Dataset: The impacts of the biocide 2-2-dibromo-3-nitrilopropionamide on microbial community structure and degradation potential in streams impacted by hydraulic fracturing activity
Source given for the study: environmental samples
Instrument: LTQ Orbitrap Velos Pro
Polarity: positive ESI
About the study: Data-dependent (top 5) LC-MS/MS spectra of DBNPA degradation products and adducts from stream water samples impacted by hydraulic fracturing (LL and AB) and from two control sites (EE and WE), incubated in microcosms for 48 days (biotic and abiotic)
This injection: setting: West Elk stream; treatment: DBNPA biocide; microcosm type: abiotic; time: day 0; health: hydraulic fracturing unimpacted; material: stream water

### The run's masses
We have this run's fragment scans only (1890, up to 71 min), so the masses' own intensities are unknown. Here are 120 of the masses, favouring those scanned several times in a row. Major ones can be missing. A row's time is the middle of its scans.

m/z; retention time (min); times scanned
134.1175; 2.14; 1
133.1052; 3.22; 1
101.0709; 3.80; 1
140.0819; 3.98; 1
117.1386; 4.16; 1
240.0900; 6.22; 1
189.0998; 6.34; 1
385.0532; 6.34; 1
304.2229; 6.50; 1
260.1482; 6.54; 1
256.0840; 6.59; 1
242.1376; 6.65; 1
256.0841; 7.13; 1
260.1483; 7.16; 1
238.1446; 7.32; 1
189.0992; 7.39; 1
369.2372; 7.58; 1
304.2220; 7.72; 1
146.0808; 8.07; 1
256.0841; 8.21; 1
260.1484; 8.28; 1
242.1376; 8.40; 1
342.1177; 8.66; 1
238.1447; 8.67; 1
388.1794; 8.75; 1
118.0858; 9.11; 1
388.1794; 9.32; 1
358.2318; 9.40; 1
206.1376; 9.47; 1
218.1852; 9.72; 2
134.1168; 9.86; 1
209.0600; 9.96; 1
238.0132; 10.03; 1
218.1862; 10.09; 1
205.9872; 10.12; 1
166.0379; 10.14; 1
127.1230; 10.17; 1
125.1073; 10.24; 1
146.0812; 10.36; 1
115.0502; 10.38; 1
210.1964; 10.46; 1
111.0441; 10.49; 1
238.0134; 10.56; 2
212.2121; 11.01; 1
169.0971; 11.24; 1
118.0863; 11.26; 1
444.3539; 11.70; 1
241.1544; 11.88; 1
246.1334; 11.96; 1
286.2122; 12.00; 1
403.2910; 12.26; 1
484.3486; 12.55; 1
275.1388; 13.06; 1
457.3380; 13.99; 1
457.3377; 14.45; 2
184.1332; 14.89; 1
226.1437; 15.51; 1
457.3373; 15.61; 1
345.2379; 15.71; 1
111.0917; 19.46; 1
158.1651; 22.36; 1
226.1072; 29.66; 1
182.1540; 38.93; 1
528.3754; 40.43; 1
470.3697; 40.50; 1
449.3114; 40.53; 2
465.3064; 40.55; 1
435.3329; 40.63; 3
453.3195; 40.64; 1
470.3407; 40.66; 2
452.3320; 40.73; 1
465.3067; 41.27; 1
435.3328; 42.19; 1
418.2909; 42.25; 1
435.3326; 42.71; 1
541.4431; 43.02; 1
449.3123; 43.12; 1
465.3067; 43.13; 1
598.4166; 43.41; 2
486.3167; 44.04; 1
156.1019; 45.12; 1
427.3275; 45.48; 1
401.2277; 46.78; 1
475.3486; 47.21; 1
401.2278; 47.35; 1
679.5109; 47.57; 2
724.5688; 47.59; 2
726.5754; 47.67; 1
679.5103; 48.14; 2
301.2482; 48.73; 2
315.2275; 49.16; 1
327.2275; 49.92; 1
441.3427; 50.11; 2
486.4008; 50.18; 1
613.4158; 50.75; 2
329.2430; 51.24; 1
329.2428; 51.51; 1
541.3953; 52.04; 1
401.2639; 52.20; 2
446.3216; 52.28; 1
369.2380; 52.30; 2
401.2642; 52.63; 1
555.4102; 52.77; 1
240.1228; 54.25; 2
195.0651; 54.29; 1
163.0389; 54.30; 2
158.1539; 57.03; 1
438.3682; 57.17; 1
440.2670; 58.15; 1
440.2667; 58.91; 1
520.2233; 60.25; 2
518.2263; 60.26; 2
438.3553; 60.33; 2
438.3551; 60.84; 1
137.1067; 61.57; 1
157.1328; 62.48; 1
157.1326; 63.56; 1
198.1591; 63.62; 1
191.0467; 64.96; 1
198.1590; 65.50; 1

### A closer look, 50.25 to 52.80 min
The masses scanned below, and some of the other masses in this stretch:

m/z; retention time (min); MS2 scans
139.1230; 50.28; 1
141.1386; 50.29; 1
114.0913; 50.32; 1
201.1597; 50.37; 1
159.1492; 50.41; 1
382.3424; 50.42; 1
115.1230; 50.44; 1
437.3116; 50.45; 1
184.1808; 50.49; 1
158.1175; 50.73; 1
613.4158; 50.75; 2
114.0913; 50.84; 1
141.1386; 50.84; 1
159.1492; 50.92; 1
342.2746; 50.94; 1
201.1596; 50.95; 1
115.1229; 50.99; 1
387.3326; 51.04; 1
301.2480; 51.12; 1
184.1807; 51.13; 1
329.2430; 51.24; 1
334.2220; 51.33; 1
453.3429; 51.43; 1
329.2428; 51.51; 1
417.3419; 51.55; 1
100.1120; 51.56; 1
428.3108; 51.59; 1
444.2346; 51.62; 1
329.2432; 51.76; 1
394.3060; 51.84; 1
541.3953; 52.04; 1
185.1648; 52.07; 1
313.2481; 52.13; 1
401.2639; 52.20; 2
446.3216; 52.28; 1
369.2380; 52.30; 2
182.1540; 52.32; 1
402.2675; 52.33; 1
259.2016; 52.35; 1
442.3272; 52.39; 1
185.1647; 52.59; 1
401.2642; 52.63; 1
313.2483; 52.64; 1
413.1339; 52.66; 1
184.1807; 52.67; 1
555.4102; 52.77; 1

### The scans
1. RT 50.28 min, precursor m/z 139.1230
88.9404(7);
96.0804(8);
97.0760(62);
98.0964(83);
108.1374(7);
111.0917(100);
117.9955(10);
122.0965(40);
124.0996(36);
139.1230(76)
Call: Ion formula C8H15N2+; adduct and structure open. Estimated probability 1.00.
Peaks: 139.1230: precursor | 122.0965: C8H12N+ loss of NH3 | 111.0917: C6H11N2+ loss of C2H4 | 98.0964: C6H12N+ loss of C2H3N | 97.0760: C5H9N2+ loss of C3H6 | 96.0804: C6H10N+ loss of C2H5N

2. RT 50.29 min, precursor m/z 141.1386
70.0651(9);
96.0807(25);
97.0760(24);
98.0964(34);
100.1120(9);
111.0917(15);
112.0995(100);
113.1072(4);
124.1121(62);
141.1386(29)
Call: C8H17N2+; most likely C8H16N2 as [M+H]+. No structure assigned. Estimated probability 0.98.
Peaks: 141.1386: precursor | 124.1121: C8H14N+ loss of NH3 | 113.1072: C6H13N2+ loss of C2H4 | 111.0917: C6H11N2+ loss of C2H6 | 100.1120: C6H14N+ loss of C2H3N | 98.0964: C6H12N+ loss of C2H5N | 97.0760: C5H9N2+ loss of C3H8 | 96.0807: C6H10N+ loss of C2H7N | 70.0651: C4H8N+ loss of C4H9N

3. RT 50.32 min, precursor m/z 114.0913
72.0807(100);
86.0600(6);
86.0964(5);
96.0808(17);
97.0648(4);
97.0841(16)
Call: Ion formula C6H12NO+; adduct and structure open. Estimated probability 1.00.
Peaks: 97.0648: C6H9O+ loss of NH3 | 96.0808: C6H10N+ loss of H2O | 86.0964: C5H12N+ loss of CO | 86.0600: C4H8NO+ loss of C2H4 | 72.0807: C4H10N+ loss of C2H2O

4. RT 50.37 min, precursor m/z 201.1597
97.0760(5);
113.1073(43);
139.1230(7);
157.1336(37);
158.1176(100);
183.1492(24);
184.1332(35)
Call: Ion formula C10H21N2O2+; adduct and structure open. Estimated probability 0.99.
Peaks: 184.1332: C10H18NO2+ loss of NH3 | 183.1492: C10H19N2O+ loss of H2O | 158.1176: C8H16NO2+ loss of C2H5N | 157.1336: C8H17N2O+ loss of C2H4O | 139.1230: C8H15N2+ loss of C2H6O2 | 113.1073: C6H13N2+ loss of C4H8O2 | 97.0760: C5H9N2+

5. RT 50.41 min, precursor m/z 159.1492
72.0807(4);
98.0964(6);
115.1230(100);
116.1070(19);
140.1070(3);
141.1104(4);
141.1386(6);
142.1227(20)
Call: C8H19N2O+; most likely C8H18N2O as [M+H]+. No structure assigned. Estimated probability 0.97.
Peaks: 142.1227: C8H16NO+ loss of NH3 | 141.1386: C8H17N2+ loss of H2O | 116.1070: C6H14NO+ loss of C2H5N | 115.1230: C6H15N2+ loss of C2H4O | 98.0964: C6H12N+ loss of C2H7NO | 72.0807: C4H10N+ loss of C4H9NO

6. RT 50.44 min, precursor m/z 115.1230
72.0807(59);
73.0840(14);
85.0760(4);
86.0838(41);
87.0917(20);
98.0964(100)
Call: Ion formula C6H15N2+; adduct and structure open. Estimated probability 1.00.
Peaks: 98.0964: C6H12N+ loss of NH3 | 87.0917: C4H11N2+ loss of C2H4 | 72.0807: C4H10N+ loss of C2H5N

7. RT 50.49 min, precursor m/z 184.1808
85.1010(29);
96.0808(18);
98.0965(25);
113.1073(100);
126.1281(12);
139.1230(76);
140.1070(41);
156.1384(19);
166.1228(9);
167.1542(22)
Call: Ion formula C10H22N3+; adduct and structure open. Estimated probability 1.00.
Peaks: 167.1542: C10H19N2+ loss of NH3 | 139.1230: C8H15N2+ loss of C2H7N | 126.1281: C8H16N+ loss of C2H6N2 | 113.1073: C6H13N2+ loss of C4H9N | 98.0965: C6H12N+ loss of C4H10N2 | 96.0808: C6H10N+ loss of C4H12N2 | 85.1010: C6H13+ loss of C4H9N3

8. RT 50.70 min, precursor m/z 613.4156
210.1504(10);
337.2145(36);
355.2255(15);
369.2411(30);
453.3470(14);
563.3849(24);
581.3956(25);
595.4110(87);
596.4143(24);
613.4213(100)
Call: C31H57N4O8+; most likely C31H56N4O8 as [M+H]+. No structure assigned.

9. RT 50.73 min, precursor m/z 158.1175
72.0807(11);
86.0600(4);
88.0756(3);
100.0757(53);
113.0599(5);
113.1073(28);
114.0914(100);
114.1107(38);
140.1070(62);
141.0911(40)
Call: C8H16NO2+; most likely C8H15NO2 as [M+H]+. No structure assigned. Estimated probability 0.88.
Peaks: 141.0911: C8H13O2+ loss of NH3 | 140.1070: C8H14NO+ loss of H2O | 114.0914: C6H12NO+ loss of C2H4O | 113.0599: C6H9O2+ loss of C2H7N | 100.0757: C5H10NO+ loss of C3H6O | 86.0600: C4H8NO+ loss of C4H8O | 72.0807: C4H10N+ loss of C4H6O2

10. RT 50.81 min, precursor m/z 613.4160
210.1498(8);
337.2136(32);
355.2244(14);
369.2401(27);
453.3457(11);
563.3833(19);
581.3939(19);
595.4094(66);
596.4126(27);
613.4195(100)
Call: C31H57N4O8+; most likely C31H56N4O8 as [M+H]+. No structure assigned. Estimated probability 0.97. Likely class: Fatty Acyls.
Structure candidates for C31H56N4O8 [M+H]+, most likely first: COC(=O)CCCCC(=O)NCCCCCCNC(=O)CCCCC(=O)NCCCCCCNC(=O)CCCCC(=O)O (in silico), p=16% | other, p=84%
Peaks: 613.4195: precursor | 595.4094: C31H55N4O7+ loss of H2O | 581.3939: C30H53N4O7+ loss of CH4O | 563.3833: C30H51N4O6+ | 369.2401: C19H33N2O5+ | 355.2244: C18H31N2O5+ | 337.2136: C18H29N2O4+ | 210.1498: C12H20NO2+

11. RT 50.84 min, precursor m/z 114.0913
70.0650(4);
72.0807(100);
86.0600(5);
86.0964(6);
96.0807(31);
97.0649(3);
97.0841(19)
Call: Ion formula C6H12NO+; adduct and structure open. Estimated probability 1.00.
Peaks: 96.0807: C6H10N+ loss of H2O | 86.0964: C5H12N+ loss of CO | 86.0600: C4H8NO+ loss of C2H4 | 72.0807: C4H10N+ loss of C2H2O

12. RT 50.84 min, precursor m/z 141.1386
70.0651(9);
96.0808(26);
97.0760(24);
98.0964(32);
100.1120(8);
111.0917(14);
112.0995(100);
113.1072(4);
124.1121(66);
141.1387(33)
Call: C8H17N2+; most likely C8H16N2 as [M+H]+. No structure assigned. Estimated probability 0.98.
Peaks: 141.1387: precursor | 124.1121: C8H14N+ loss of NH3 | 113.1072: C6H13N2+ loss of C2H4 | 111.0917: C6H11N2+ loss of C2H6 | 100.1120: C6H14N+ loss of C2H3N | 98.0964: C6H12N+ loss of C2H5N | 97.0760: C5H9N2+ loss of C3H8 | 96.0808: C6H10N+ loss of C2H7N | 70.0651: C4H8N+ loss of C4H9N

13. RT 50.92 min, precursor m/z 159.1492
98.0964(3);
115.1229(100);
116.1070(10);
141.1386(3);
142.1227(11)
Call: C8H19N2O+; most likely C8H18N2O as [M+H]+. No structure assigned. Estimated probability 0.96.
Peaks: 142.1227: C8H16NO+ loss of NH3 | 116.1070: C6H14NO+ loss of C2H5N | 115.1229: C6H15N2+ loss of C2H4O

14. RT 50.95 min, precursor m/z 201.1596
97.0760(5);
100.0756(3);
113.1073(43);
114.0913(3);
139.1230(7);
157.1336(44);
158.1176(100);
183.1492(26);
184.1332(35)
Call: Ion formula C10H21N2O2+; adduct and structure open. Estimated probability 0.99.
Peaks: 184.1332: C10H18NO2+ loss of NH3 | 183.1492: C10H19N2O+ loss of H2O | 158.1176: C8H16NO2+ loss of C2H5N | 157.1336: C8H17N2O+ loss of C2H4O | 139.1230: C8H15N2+ loss of C2H6O2 | 113.1073: C6H13N2+ loss of C4H8O2 | 97.0760: C5H9N2+

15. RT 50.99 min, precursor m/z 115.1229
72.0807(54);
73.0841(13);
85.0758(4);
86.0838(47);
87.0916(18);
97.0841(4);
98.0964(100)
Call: C6H15N2+; most likely C6H14N2 as [M+H]+. No structure assigned. Estimated probability 0.97.
Peaks: 98.0964: C6H12N+ loss of NH3 | 87.0916: C4H11N2+ loss of C2H4 | 72.0807: C4H10N+ loss of C2H5N

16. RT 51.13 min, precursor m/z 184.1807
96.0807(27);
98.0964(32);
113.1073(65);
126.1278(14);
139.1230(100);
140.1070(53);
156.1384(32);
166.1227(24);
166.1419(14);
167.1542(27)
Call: Best ion formula, uncertain: C10H22N3+. This ion alone may not settle the call. Estimated probability 0.62.
Peaks: 167.1542: C10H19N2+ loss of NH3 | 139.1230: C8H15N2+ loss of C2H7N | 126.1278: C8H16N+ loss of C2H6N2 | 113.1073: C6H13N2+ loss of C4H9N | 98.0964: C6H12N+ loss of C4H10N2 | 96.0807: C6H10N+ loss of C4H12N2

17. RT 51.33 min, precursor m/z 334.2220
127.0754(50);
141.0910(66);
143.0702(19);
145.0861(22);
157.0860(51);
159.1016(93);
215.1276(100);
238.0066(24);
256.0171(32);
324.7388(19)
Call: Best ion formula, uncertain: C16H32NO6+. Estimated probability 0.58.
Peaks: 215.1276: C11H19O4+ | 159.1016: C8H15O3+ | 157.0860: C8H13O3+ | 145.0861: C7H13O3+ | 143.0702: C7H11O3+ | 141.0910: C8H13O2+ | 127.0754: C7H11O2+

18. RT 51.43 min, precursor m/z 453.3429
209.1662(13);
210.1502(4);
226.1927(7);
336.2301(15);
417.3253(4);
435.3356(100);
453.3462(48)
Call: [M+H]+ of C24H44N4O4; best candidate, uncertain: O=C1CCCCC(=O)NCCCCCCNC(=O)CCCCC(=O)NCCCCCCN1. Estimated probability 0.65. Likely class: Lactams.
Structure candidates for C24H44N4O4 [M+H]+, most likely first: O=C1CCCCC(=O)NCCCCCCNC(=O)CCCCC(=O)NCCCCCCN1, p=65% | O=C1CCCCCNC(=O)CCCCCNC(=O)CCCCCNC(=O)CCCCCN1, p=8% | other, p=27%
Peaks: 453.3462: precursor | 435.3356: C24H43N4O3+ loss of H2O | 210.1502: C12H20NO2+ | 209.1662: C12H21N2O+

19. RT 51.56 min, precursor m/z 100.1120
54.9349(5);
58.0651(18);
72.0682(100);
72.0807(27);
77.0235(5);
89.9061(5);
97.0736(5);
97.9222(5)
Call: C6H14N+; most likely C6H13N as [M+H]+. No structure assigned. Much of the strong signal is not assigned to this ion.

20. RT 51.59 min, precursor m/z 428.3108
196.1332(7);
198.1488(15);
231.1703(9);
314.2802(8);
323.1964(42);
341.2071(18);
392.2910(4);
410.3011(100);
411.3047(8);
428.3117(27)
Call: C22H42N3O5+; most likely C22H41N3O5 as [M+H]+. No structure assigned. Estimated probability 0.91. Likely class: Fatty Acyls.
Peaks: 428.3117: precursor | 410.3011: C22H40N3O4+ loss of H2O | 392.2910: C22H38N3O3+ loss of 2 H2O | 341.2071: C17H29N2O5+ loss of C5H13N | 314.2802: C17H36N3O2+ | 231.1703: C11H23N2O3+ | 198.1488: C11H20NO2+ | 196.1332: C11H18NO2+

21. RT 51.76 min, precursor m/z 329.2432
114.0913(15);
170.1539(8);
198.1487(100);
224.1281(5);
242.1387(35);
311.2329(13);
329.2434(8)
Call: C17H33N2O4+; most likely C17H32N2O4 as [M+H]+. No structure assigned. Estimated probability 0.95. Likely class: Fatty Acyls.
Structure candidates for C17H32N2O4 [M+H]+, most likely first: CCCCCNC(=O)CCCCC(=O)NCCCCCC(=O)O (in silico), p=21% | other, p=79%
Peaks: 329.2434: precursor | 311.2329: C17H31N2O3+ loss of H2O | 242.1387: C12H20NO4+ loss of C5H13N | 198.1487: C11H20NO2+ | 170.1539: C10H20NO+ | 114.0913: C6H12NO+

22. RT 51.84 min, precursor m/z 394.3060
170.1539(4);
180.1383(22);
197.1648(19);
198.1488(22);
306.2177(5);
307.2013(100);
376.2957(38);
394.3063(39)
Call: C22H40N3O3+; most likely C22H39N3O3 as [M+H]+. No structure assigned. Estimated probability 0.83.
Peaks: 394.3063: precursor | 376.2957: C22H38N3O2+ loss of H2O | 307.2013: C17H27N2O3+ loss of C5H13N | 306.2177: C17H28N3O2+ loss of C5H12O | 198.1488: C11H20NO2+ | 197.1648: C11H21N2O+ | 180.1383: C11H18NO+ | 170.1539: C10H20NO+

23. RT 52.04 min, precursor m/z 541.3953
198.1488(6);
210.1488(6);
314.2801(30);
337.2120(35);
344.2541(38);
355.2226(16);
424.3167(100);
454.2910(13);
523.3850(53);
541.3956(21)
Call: Precursor loses H2O to 523.3850. Formula candidates: C28H53N4O6+ 0.58; C26H58N2O7P+ 0.15. Top candidate: [M+H]+ of C28H52N4O6. If C28H53N4O6+: assigned product ions: 523.3850 C28H51N4O5+, 454.2910 C23H40N3O6+, 424.3167 C23H42N3O4+, 355.2226 C18H31N2O5+, 344.2541 C17H34N3O4+, 337.2120 C18H29N2O4+, 314.2801 C17H36N3O2+, 210.1488 C12H20NO2+, 198.1488 C11H20NO2+.

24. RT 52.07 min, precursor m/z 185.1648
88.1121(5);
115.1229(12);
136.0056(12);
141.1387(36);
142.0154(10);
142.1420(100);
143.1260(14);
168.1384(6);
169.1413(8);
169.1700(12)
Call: Ion formula C10H21N2O+; adduct and structure open. Much of the strong signal is not assigned to this ion.

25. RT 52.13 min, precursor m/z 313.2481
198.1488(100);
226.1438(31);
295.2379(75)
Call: C17H33N2O3+; most likely C17H32N2O3 as [M+H]+. No structure assigned. Estimated probability 0.96.
Peaks: 295.2379: C17H31N2O2+ loss of H2O | 226.1438: C12H20NO3+ loss of C5H13N | 198.1488: C11H20NO2+

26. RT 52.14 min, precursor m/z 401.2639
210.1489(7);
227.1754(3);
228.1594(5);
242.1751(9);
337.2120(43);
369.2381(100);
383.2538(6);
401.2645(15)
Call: Tentatively COC(=O)CCCCC(=O)NCCCCCCNC(=O)CCCCC(=O)OC or a related isomer (C20H36N2O6, [M+H]+). Estimated probability 0.52. Likely class: Fatty Acyls.
Structure candidates for C20H36N2O6 [M+H]+, most likely first: COC(=O)CCCCC(=O)NCCCCCCNC(=O)CCCCC(=O)OC, p=26% | other, p=74%
Peaks: 401.2645: precursor | 383.2538: C20H35N2O5+ loss of H2O | 369.2381: C19H33N2O5+ loss of CH4O | 337.2120: C18H29N2O4+ | 242.1751: C13H24NO3+ | 228.1594: C12H22NO3+ | 210.1489: C12H20NO2+

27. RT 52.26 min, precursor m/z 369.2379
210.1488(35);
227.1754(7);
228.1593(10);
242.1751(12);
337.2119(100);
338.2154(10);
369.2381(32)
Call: Best ion formula, uncertain: C19H33N2O5+. Possibly formed in the source. Estimated probability 0.82.
Peaks: 369.2381: precursor | 337.2119: C18H29N2O4+ loss of CH4O | 242.1751: C13H24NO3+ | 228.1593: C12H22NO3+ | 227.1754: C12H23N2O2+ | 210.1488: C12H20NO2+

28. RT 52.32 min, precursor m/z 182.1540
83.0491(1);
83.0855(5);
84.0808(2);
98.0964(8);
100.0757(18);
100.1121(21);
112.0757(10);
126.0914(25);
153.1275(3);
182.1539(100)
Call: C11H20NO+; most likely C11H19NO as [M+H]+. No structure assigned. Estimated probability 0.91.
Peaks: 182.1539: precursor | 153.1275: C10H17O+ loss of CH3N | 126.0914: C7H12NO+ loss of C4H8 | 112.0757: C6H10NO+ loss of C5H10 | 100.1121: C6H14N+ loss of C5H6O | 100.0757: C5H10NO+ loss of C6H10 | 98.0964: C6H12N+ loss of C5H8O | 84.0808: C5H10N+ loss of C6H10O | 83.0855: C6H11+ loss of C5H9NO

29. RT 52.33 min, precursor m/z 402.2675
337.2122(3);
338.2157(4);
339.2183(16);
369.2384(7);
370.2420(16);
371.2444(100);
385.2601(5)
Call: Best ion formula, uncertain: C20H37N2O6+. What was isolated is the M+1 isotope of that ion.

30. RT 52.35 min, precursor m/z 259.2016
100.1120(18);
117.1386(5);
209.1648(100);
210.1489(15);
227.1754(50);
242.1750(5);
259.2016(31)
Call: C13H27N2O3+; most likely C13H26N2O3 as [M+H]+. No structure assigned. Estimated probability 0.95. Likely class: Fatty Acyls.
Structure candidates for C13H26N2O3 [M+H]+, most likely first: methyl 6-(6-aminohexylamino)-6-oxohexanoate, COC(=O)CCCCC(=O)NCCCCCCN, p=47% | 7-(6-aminohexylamino)-7-oxoheptanoic acid, NCCCCCCNC(=O)CCCCCC(=O)O, p=9% | other, p=44%
Peaks: 259.2016: precursor | 242.1750: C13H24NO3+ loss of NH3 | 227.1754: C12H23N2O2+ loss of CH4O | 210.1489: C12H20NO2+ | 209.1648: C12H21N2O+ | 117.1386: C6H17N2+ | 100.1120: C6H14N+

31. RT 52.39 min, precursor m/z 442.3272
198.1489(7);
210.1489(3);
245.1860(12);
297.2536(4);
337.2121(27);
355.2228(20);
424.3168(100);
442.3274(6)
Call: C23H44N3O5+; most likely C23H43N3O5 as [M+H]+. No structure assigned. Estimated probability 0.95. Likely class: Fatty Acyls.
Peaks: 442.3274: precursor | 424.3168: C23H42N3O4+ loss of H2O | 355.2228: C18H31N2O5+ loss of C5H13N | 297.2536: C17H33N2O2+ | 245.1860: C12H25N2O3+ | 198.1489: C11H20NO2+

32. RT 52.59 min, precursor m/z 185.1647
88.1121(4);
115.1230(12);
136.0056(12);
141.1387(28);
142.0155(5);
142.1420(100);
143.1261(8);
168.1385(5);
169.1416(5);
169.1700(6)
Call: Ion formula C10H21N2O+; adduct and structure open. Much of the strong signal is not assigned to this ion.

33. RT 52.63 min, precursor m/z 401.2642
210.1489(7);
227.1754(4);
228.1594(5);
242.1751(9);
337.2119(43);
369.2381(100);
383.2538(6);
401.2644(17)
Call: Tentatively COC(=O)CCCCC(=O)NCCCCCCNC(=O)CCCCC(=O)OC or a related isomer (C20H36N2O6, [M+H]+). Estimated probability 0.52. Likely class: Fatty Acyls.
Structure candidates for C20H36N2O6 [M+H]+, most likely first: COC(=O)CCCCC(=O)NCCCCCCNC(=O)CCCCC(=O)OC, p=26% | other, p=74%
Peaks: 401.2644: precursor | 383.2538: C20H35N2O5+ loss of H2O | 369.2381: C19H33N2O5+ loss of CH4O | 337.2119: C18H29N2O4+ | 242.1751: C13H24NO3+ | 228.1594: C12H22NO3+ | 210.1489: C12H20NO2+

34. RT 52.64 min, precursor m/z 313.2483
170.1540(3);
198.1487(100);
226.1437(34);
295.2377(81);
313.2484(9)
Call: C17H33N2O3+; most likely C17H32N2O3 as [M+H]+. No structure assigned. Estimated probability 0.96.
Peaks: 313.2484: precursor | 295.2377: C17H31N2O2+ loss of H2O | 226.1437: C12H20NO3+ loss of C5H13N | 198.1487: C11H20NO2+

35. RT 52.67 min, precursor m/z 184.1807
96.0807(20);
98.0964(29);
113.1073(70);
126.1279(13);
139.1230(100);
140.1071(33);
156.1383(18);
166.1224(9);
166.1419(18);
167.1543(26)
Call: Best ion formula, uncertain: C10H22N3+. This ion alone may not settle the call. Estimated probability 0.82.
Peaks: 167.1543: C10H19N2+ loss of NH3 | 139.1230: C8H15N2+ loss of C2H7N | 126.1279: C8H16N+ loss of C2H6N2 | 113.1073: C6H13N2+ loss of C4H9N | 98.0964: C6H12N+ loss of C4H10N2 | 96.0807: C6H10N+ loss of C4H12N2

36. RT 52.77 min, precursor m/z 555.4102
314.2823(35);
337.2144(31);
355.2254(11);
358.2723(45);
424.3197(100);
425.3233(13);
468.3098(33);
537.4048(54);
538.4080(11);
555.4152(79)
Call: C29H55N4O6+; most likely C29H54N4O6 as [M+H]+. No structure assigned. Estimated probability 0.98.
Peaks: 555.4152: precursor | 468.3098: C24H42N3O6+ loss of C5H13N | 337.2144: C18H29N2O4+

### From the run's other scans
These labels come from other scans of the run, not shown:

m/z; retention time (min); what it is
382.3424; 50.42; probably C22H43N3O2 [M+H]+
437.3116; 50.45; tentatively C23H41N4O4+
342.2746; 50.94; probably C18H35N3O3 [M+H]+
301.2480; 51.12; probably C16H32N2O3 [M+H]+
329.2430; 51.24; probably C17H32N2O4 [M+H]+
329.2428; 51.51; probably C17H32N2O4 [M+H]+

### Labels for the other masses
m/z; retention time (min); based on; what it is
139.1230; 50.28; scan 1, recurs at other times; C8H15N2+ (perhaps background, or a peak's tail)
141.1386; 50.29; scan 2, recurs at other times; probably C8H16N2 [M+H]+ (perhaps background, or a peak's tail)
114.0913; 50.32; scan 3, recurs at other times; C6H12NO+ (perhaps background, or a peak's tail)
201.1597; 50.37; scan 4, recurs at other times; C10H21N2O2+ (perhaps background, or a peak's tail)
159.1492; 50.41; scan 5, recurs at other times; probably C8H18N2O [M+H]+ (perhaps background, or a peak's tail)
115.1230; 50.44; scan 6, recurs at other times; C6H15N2+ (perhaps background, or a peak's tail)
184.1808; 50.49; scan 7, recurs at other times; C10H22N3+ (perhaps background, or a peak's tail)
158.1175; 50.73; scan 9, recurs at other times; probably C8H15NO2 [M+H]+ (perhaps background, or a peak's tail)
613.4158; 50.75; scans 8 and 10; probably C31H56N4O8 [M+H]+
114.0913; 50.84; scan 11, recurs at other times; C6H12NO+ (perhaps background, or a peak's tail)
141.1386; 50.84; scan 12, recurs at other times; probably C8H16N2 [M+H]+ (perhaps background, or a peak's tail)
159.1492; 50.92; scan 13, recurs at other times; probably C8H18N2O [M+H]+ (perhaps background, or a peak's tail)
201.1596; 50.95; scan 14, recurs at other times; C10H21N2O2+ (perhaps background, or a peak's tail)
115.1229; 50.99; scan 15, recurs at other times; probably C6H14N2 [M+H]+ (perhaps background, or a peak's tail)
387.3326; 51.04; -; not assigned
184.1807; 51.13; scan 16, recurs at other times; tentatively C10H22N3+ (perhaps background, or a peak's tail)
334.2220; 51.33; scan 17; tentatively C16H32NO6+
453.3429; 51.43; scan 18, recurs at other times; tentatively O=C1CCCCC(=O)NCCCCCCNC(=O)CCCCC(=O)NCCCCCCN1, C24H44N4O4 [M+H]+, usually a lab contaminant (perhaps background, or a peak's tail)
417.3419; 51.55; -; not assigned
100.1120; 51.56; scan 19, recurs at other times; probably C6H13N [M+H]+ (the spectrum may be mixed) (perhaps background, or a peak's tail)
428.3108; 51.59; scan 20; probably C22H41N3O5 [M+H]+
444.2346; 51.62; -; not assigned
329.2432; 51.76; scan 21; probably C17H32N2O4 [M+H]+
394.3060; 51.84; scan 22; probably C22H39N3O3 [M+H]+
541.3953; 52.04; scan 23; not assigned
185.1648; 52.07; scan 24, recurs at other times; probably C10H21N2O+ (the spectrum may be mixed) (perhaps background, or a peak's tail)
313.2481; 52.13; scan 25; probably C17H32N2O3 [M+H]+
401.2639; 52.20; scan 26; tentatively COC(=O)CCCCC(=O)NCCCCCCNC(=O)CCCCC(=O)OC or an isomer, C20H36N2O6 [M+H]+, usually a lab contaminant
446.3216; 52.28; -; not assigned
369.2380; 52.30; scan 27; tentatively C19H33N2O5+
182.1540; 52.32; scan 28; probably C11H19NO [M+H]+
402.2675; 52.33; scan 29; perhaps an isotope peak of C20H37N2O6+
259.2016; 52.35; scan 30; probably C13H26N2O3 [M+H]+
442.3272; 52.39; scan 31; probably C23H43N3O5 [M+H]+
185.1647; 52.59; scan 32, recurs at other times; probably C10H21N2O+ (the spectrum may be mixed) (perhaps background, or a peak's tail)
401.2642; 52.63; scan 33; tentatively COC(=O)CCCCC(=O)NCCCCCCNC(=O)CCCCC(=O)OC or an isomer, C20H36N2O6 [M+H]+, usually a lab contaminant
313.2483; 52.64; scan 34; probably C17H32N2O3 [M+H]+
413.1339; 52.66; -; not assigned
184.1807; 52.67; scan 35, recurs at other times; tentatively C10H22N3+ (perhaps background, or a peak's tail)
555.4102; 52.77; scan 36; probably C29H54N4O6 [M+H]+